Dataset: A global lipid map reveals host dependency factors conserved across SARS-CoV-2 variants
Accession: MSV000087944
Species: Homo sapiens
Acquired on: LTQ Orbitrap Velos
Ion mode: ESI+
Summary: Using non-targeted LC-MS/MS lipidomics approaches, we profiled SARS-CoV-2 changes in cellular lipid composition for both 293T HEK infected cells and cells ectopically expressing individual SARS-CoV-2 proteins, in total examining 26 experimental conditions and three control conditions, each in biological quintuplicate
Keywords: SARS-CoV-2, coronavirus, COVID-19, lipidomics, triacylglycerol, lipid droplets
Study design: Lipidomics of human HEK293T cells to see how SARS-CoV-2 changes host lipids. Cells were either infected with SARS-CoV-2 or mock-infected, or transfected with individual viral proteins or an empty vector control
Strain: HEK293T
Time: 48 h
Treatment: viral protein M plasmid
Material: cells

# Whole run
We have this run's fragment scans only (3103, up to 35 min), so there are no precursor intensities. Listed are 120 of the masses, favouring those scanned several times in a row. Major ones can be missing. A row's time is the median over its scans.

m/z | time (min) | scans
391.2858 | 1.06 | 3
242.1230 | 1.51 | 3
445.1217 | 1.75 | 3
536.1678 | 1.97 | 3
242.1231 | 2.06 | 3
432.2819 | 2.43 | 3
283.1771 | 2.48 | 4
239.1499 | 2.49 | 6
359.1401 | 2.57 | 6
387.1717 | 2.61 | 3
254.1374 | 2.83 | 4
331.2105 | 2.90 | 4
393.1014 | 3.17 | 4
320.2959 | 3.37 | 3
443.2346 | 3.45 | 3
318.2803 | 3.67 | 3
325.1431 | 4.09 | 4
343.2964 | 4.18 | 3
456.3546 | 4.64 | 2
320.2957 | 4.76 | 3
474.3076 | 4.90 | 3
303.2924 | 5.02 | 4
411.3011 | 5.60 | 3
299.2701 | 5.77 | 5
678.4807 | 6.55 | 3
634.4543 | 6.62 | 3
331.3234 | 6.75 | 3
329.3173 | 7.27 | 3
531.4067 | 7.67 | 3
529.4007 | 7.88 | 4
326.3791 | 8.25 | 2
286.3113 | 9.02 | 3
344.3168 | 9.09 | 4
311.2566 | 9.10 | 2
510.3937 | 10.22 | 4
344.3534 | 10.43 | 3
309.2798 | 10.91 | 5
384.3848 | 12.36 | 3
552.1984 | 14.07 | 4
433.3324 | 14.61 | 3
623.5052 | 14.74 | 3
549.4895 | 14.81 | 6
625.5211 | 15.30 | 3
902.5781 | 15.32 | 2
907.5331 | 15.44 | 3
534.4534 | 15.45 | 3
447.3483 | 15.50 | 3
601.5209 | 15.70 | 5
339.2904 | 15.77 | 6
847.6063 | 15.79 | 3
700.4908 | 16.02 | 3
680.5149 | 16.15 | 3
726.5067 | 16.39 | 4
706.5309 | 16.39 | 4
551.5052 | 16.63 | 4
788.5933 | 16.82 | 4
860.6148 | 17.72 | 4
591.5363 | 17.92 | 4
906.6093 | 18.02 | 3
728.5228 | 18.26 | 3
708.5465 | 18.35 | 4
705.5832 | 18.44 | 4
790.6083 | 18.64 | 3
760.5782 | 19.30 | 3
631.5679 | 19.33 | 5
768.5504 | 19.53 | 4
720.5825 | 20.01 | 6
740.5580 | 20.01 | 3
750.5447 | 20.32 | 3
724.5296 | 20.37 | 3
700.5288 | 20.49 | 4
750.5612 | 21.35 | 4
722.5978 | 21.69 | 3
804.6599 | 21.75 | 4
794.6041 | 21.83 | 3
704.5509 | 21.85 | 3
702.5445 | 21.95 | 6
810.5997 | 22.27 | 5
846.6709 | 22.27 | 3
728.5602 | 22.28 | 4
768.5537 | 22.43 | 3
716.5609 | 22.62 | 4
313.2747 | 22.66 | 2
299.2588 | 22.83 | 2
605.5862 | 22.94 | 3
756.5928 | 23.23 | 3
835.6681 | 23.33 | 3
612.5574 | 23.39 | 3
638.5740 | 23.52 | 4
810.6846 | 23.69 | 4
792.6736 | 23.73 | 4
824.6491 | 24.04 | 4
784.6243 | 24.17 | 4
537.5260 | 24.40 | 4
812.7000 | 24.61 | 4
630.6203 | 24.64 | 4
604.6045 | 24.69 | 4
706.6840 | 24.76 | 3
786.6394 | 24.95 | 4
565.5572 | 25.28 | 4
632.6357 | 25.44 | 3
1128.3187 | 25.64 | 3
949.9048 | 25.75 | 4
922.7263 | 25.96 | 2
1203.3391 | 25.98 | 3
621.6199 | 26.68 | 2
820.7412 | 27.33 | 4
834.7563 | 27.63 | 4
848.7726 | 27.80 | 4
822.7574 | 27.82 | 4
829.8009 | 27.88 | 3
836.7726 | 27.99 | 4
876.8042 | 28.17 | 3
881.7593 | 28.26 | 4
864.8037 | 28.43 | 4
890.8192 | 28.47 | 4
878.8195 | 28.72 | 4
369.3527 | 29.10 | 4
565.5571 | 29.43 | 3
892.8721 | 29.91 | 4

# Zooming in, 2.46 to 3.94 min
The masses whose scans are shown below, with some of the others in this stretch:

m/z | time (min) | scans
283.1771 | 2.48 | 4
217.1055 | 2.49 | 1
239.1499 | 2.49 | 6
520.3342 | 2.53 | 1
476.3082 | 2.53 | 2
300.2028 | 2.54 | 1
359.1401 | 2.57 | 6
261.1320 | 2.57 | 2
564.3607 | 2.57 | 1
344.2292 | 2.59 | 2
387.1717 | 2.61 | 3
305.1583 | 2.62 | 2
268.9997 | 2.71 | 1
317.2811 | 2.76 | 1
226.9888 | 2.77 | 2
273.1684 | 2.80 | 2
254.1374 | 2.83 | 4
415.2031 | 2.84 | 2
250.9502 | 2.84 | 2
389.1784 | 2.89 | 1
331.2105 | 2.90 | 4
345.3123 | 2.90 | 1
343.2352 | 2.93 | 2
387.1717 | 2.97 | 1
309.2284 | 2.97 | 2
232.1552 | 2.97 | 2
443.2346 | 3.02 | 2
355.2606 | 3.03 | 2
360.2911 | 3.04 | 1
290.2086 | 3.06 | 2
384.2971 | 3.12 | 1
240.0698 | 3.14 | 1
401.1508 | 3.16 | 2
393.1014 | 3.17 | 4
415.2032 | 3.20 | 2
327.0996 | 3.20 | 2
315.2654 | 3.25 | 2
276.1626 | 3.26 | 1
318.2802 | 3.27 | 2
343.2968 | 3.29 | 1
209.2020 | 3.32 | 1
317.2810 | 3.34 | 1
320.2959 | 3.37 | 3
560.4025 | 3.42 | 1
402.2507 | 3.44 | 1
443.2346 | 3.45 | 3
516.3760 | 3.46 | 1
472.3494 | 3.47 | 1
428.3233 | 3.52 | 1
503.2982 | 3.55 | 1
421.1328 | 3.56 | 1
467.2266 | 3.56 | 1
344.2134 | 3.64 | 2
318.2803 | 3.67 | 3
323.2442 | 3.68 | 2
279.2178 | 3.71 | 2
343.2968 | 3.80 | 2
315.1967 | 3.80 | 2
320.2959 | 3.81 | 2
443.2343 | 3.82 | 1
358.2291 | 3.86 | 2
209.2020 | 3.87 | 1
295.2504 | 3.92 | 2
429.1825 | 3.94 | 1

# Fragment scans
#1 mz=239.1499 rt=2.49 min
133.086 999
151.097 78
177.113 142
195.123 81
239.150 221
pentaethylene glycol, OCCOCCOCCOCCOCCO; C10H22O6, [M+H]+. No standard was run.
Candidates for C10H22O6 [M+H]+, with the chance of each:
- pentaethylene glycol, OCCOCCOCCOCCOCCO: 93%
- none of these: 7%

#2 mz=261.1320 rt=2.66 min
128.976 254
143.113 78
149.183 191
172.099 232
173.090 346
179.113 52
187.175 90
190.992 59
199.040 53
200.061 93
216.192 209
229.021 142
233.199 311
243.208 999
Appears at about the same time as scan 1, and together they fit one molecule, C10H22O6, as [M+H]+ there and [M+Na]+ here. So this ion is probably C10H22NaO6+.

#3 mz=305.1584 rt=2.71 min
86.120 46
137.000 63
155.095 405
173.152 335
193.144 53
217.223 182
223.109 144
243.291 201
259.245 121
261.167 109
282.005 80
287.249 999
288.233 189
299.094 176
Ion formula probably C12H26NaO7+. This ion alone may not settle the call. Some main peaks are unassigned, so the spectrum may be mixed.

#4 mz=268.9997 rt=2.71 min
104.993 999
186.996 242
Probably not a sample metabolite as such: salt cluster ion, C6H9O6Na4+.

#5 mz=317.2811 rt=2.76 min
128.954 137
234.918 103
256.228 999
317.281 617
Ion C17H37N2O3+, likely [M+H]+ of C17H36N2O3; structure open. A better scan would help confirm this.
Candidates for C17H36N2O3 [M+H]+, with the chance of each:
- O=C(CCCCCCCCCCCO)NCCCNCCO (in silico): 6%
- CCCCCCCCCC(O)CC(=O)NCCCNCCO (in silico): 6%
- none of these: 88%

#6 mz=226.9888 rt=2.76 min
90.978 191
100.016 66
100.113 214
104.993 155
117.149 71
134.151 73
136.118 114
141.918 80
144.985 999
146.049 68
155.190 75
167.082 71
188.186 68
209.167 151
Probably not a sample metabolite as such: salt cluster ion, C4H7O5Na4+.

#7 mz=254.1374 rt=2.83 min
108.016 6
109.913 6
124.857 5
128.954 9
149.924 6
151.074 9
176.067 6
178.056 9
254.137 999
Ion formula probably C11H21NNaO4+. This ion alone may not settle the call.

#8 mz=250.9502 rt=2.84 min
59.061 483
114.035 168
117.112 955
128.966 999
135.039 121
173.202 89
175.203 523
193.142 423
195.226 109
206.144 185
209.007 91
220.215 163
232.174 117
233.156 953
Ion formula probably C7H2Cl2N4NaO+. A better scan would help confirm this. Some main peaks are unassigned, so the spectrum may be mixed.

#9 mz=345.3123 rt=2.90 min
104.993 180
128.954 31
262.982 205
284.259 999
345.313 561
Formula candidates: C19H41N2O3+ 0.15.

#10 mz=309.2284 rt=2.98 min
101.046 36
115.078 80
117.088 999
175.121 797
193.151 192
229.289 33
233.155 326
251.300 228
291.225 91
Ion formula probably C15H33O6+. A better scan would help confirm this. Some main peaks are unassigned, so the spectrum may be mixed.

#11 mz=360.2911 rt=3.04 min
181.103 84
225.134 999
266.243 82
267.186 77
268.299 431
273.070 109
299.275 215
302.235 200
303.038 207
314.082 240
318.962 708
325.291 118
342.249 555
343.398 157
The ion is C23H38NO2+. A better scan would help confirm this. Some main peaks are unassigned, so the spectrum may be mixed.

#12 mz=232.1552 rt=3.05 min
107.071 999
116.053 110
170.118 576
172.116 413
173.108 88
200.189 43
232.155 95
The ion is C11H22NO4+. A better scan would help confirm this.

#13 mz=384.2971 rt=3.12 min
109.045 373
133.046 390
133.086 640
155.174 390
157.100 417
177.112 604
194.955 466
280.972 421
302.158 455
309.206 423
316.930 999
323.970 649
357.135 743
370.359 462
The ion is C18H42NO7+. A better scan would help confirm this. Some main peaks are unassigned, so the spectrum may be mixed.

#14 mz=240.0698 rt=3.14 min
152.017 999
Ion formula probably C11H14NO3S+. A better scan would help confirm this.

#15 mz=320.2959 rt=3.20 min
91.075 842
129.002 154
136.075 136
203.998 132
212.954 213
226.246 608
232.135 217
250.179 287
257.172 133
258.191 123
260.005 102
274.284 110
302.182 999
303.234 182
Ion formula probably C21H38NO+. A better scan would help confirm this. Some main peaks are unassigned, so the spectrum may be mixed.

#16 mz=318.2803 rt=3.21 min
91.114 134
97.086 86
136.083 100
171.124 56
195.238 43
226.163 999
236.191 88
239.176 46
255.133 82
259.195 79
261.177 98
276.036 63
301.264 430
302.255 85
Ion formula probably C21H36NO+. Some main peaks are unassigned, so the spectrum may be mixed.

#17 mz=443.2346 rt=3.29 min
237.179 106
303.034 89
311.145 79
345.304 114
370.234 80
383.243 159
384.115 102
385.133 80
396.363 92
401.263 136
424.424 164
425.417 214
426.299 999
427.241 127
Ion formula probably C28H31N2O3+. A better scan would help confirm this. Some main peaks are unassigned, so the spectrum may be mixed.

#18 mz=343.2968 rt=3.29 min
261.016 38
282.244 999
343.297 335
Ion formula probably C19H39N2O3+.

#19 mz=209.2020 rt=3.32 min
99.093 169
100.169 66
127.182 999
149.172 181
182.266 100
Ion formula probably C13H25N2+. A better scan would help confirm this. Some main peaks are unassigned, so the spectrum may be mixed.

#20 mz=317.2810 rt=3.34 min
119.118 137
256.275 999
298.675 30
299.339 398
The ion is C17H37N2O3+. A better scan would help confirm this.

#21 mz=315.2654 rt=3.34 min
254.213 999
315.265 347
Formula candidates: C17H35N2O3+ 0.45.

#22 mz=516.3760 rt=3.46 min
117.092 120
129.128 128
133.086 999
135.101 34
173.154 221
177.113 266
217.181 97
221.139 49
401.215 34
[M+NH4]+ of C24H50O10; best candidate, uncertain: CCCCCCOCCOCCOCCOCCOCCOCCOCCOCCOCCO.
Candidates for C24H50O10 [M+NH4]+, with the chance of each:
- CCCCCCOCCOCCOCCOCCOCCOCCOCCOCCOCCO: 62%
- CCC(C)CCOCCOCCOCCOCCOCCOCCOCCOCCOCCO (in silico): 3%
- none of these: 35%

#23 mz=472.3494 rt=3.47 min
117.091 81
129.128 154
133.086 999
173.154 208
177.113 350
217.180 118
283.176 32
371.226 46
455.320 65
[M+NH4]+ of C22H46O9; best candidate, uncertain: CCCCCCOCCOCCOCCOCCOCCOCCOCCOCCO.
Candidates for C22H46O9 [M+NH4]+, with the chance of each:
- CCCCCCOCCOCCOCCOCCOCCOCCOCCOCCO: 65%
- CCC(C)CCOCCOCCOCCOCCOCCOCCOCCOCCO: 8%
- none of these: 27%

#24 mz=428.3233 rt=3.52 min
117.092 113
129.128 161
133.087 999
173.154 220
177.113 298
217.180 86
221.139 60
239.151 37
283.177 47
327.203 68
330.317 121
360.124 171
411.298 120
Neutral losses: NH3 to 411.298. [M+NH4]+ of C20H42O8; best candidate, uncertain: CCCCCCOCCOCCOCCOCCOCCOCCOCCO. Class: Organooxygen compounds.
Candidates for C20H42O8 [M+NH4]+, with the chance of each:
- CCCCCCOCCOCCOCCOCCOCCOCCOCCO: 50%
- CCC(C)CCOCCOCCOCCOCCOCCOCCOCCO: 10%
- CC(C)(C)CCOCCOCCOCCOCCOCCOCCOCCO: 6%
- CCCC(C)COCCOCCOCCOCCOCCOCCOCCO: 3%
- none of these: 31%

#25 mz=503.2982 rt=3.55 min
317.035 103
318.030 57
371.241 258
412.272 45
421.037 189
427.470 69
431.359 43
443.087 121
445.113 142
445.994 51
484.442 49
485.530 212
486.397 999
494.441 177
Ion formula probably C24H43N2O9+. This ion alone may not settle the call. Some main peaks are unassigned, so the spectrum may be mixed.

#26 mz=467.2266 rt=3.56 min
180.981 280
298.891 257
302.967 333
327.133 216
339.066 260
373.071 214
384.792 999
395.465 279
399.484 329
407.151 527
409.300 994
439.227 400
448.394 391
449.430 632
Ion formula probably C22H36NaO9+. This ion alone may not settle the call. Some main peaks are unassigned, so the spectrum may be mixed.

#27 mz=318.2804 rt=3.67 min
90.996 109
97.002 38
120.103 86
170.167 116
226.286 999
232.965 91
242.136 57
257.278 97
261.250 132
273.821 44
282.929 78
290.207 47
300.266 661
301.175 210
Ion formula probably C21H36NO+. A better scan would help confirm this. Some main peaks are unassigned, so the spectrum may be mixed.

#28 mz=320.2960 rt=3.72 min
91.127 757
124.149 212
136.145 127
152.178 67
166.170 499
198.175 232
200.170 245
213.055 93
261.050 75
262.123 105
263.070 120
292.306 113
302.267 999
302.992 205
Ion formula probably C21H38NO+. A better scan would help confirm this. Some main peaks are unassigned, so the spectrum may be mixed.

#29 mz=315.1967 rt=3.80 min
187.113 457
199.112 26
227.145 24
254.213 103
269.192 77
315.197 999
Neutral losses: CH2O2 to 269.192. Likely CC(C)c1ccc2c(c1)C(=O)CC1C(C)(C(=O)O)CCCC21C (C20H26O3, [M+H]+).
Candidates for C20H26O3 [M+H]+, with the chance of each:
- CC(C)c1ccc2c(c1)C(=O)CC1C(C)(C(=O)O)CCCC21C: 71%
- CC(C)c1ccc2c(c1)CC(=O)C1C(C)(C(=O)O)CCCC21C: 6%
- CC(C)c1ccc2c(c1)C(=O)CC1C(C)(OC=O)CCCC21C: 4%
- CC(C)c1ccc2c(c1)C(=O)CC1(C)C(C(=O)O)CCCC21C: 3%
- none of these: 16%

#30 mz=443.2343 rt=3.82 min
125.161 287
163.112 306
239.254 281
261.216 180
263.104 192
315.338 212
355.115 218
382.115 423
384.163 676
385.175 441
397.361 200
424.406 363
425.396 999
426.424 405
Ion formula probably C28H31N2O3+. Some main peaks are unassigned, so the spectrum may be mixed.

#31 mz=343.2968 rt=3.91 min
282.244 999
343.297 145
The ion is C19H39N2O3+. A better scan would help confirm this.

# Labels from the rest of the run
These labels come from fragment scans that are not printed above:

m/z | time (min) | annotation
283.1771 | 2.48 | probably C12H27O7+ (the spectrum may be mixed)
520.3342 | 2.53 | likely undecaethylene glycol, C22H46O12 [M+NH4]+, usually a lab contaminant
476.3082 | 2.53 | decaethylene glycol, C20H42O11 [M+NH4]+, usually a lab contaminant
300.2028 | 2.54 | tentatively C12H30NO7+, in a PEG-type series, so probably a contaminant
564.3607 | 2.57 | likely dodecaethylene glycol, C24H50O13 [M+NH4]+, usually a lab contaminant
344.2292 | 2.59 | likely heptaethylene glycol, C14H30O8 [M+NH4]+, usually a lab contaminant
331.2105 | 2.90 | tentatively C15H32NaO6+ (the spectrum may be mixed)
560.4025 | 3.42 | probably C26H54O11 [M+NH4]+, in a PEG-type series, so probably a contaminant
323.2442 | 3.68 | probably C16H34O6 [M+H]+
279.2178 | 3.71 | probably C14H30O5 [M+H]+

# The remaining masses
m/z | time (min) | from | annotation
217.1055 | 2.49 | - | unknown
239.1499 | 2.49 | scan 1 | pentaethylene glycol, C10H22O6 [M+H]+, usually a lab contaminant
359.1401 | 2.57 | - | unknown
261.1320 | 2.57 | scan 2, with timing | probably [M+Na]+ of the molecule that gives 239.1499 (pentaethylene glycol), usually a lab contaminant
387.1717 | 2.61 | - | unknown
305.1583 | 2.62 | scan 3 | tentatively C12H26NaO7+ (the spectrum may be mixed)
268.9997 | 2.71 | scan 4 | probably a salt cluster ion
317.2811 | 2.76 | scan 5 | probably C17H36N2O3 [M+H]+
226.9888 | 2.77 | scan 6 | probably a salt cluster ion
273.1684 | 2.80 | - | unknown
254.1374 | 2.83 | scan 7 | tentatively C11H21NNaO4+
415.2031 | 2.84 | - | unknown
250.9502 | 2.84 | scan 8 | tentatively C7H2Cl2N4NaO+ (the spectrum may be mixed)
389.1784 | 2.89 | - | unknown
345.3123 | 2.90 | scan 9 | unknown
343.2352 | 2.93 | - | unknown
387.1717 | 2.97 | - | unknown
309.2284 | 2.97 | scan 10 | tentatively C15H33O6+ (the spectrum may be mixed)
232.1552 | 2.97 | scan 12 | probably C11H22NO4+
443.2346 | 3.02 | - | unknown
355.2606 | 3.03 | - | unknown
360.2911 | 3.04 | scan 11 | probably C23H38NO2+ (the spectrum may be mixed)
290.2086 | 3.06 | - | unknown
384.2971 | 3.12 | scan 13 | probably C18H42NO7+ (the spectrum may be mixed), in a PEG-type series, so probably a contaminant
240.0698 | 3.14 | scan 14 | tentatively C11H14NO3S+
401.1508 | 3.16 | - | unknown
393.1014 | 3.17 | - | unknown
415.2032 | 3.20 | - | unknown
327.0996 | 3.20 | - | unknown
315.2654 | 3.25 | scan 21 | unknown
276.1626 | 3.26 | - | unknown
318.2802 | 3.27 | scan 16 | tentatively C21H36NO+ (the spectrum may be mixed)
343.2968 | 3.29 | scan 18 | tentatively C19H39N2O3+
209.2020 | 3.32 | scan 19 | tentatively C13H25N2+ (the spectrum may be mixed)
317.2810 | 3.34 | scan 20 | probably C17H37N2O3+
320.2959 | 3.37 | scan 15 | tentatively C21H38NO+ (the spectrum may be mixed)
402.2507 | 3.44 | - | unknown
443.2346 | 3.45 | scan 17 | tentatively C28H31N2O3+ (the spectrum may be mixed)
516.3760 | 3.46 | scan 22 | tentatively CCCCCCOCCOCCOCCOCCOCCOCCOCCOCCOCCO, C24H50O10 [M+NH4]+, usually a lab contaminant
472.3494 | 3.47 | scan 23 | tentatively CCCCCCOCCOCCOCCOCCOCCOCCOCCOCCO, C22H46O9 [M+NH4]+, usually a lab contaminant
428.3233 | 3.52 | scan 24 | tentatively CCCCCCOCCOCCOCCOCCOCCOCCOCCO, C20H42O8 [M+NH4]+, usually a lab contaminant
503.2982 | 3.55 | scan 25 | tentatively C24H43N2O9+ (the spectrum may be mixed)
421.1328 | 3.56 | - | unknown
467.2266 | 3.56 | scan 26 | tentatively C22H36NaO9+ (the spectrum may be mixed)
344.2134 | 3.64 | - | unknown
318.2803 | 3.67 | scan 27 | tentatively C21H36NO+ (the spectrum may be mixed)
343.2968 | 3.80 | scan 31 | probably C19H39N2O3+
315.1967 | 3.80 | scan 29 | likely CC(C)c1ccc2c(c1)C(=O)CC1C(C)(C(=O)O)CCCC21C, C20H26O3 [M+H]+
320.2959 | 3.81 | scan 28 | tentatively C21H38NO+ (the spectrum may be mixed)
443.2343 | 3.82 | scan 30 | tentatively C28H31N2O3+ (the spectrum may be mixed)
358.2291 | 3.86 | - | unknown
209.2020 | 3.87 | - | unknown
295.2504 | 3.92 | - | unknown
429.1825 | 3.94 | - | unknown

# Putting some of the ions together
- At 2.49 min, 2 masses probably come from one molecule, pentaethylene glycol (C10H22O6), usually a lab contaminant: 239.1499 [M+H]+ and 261.1320 [M+Na]+.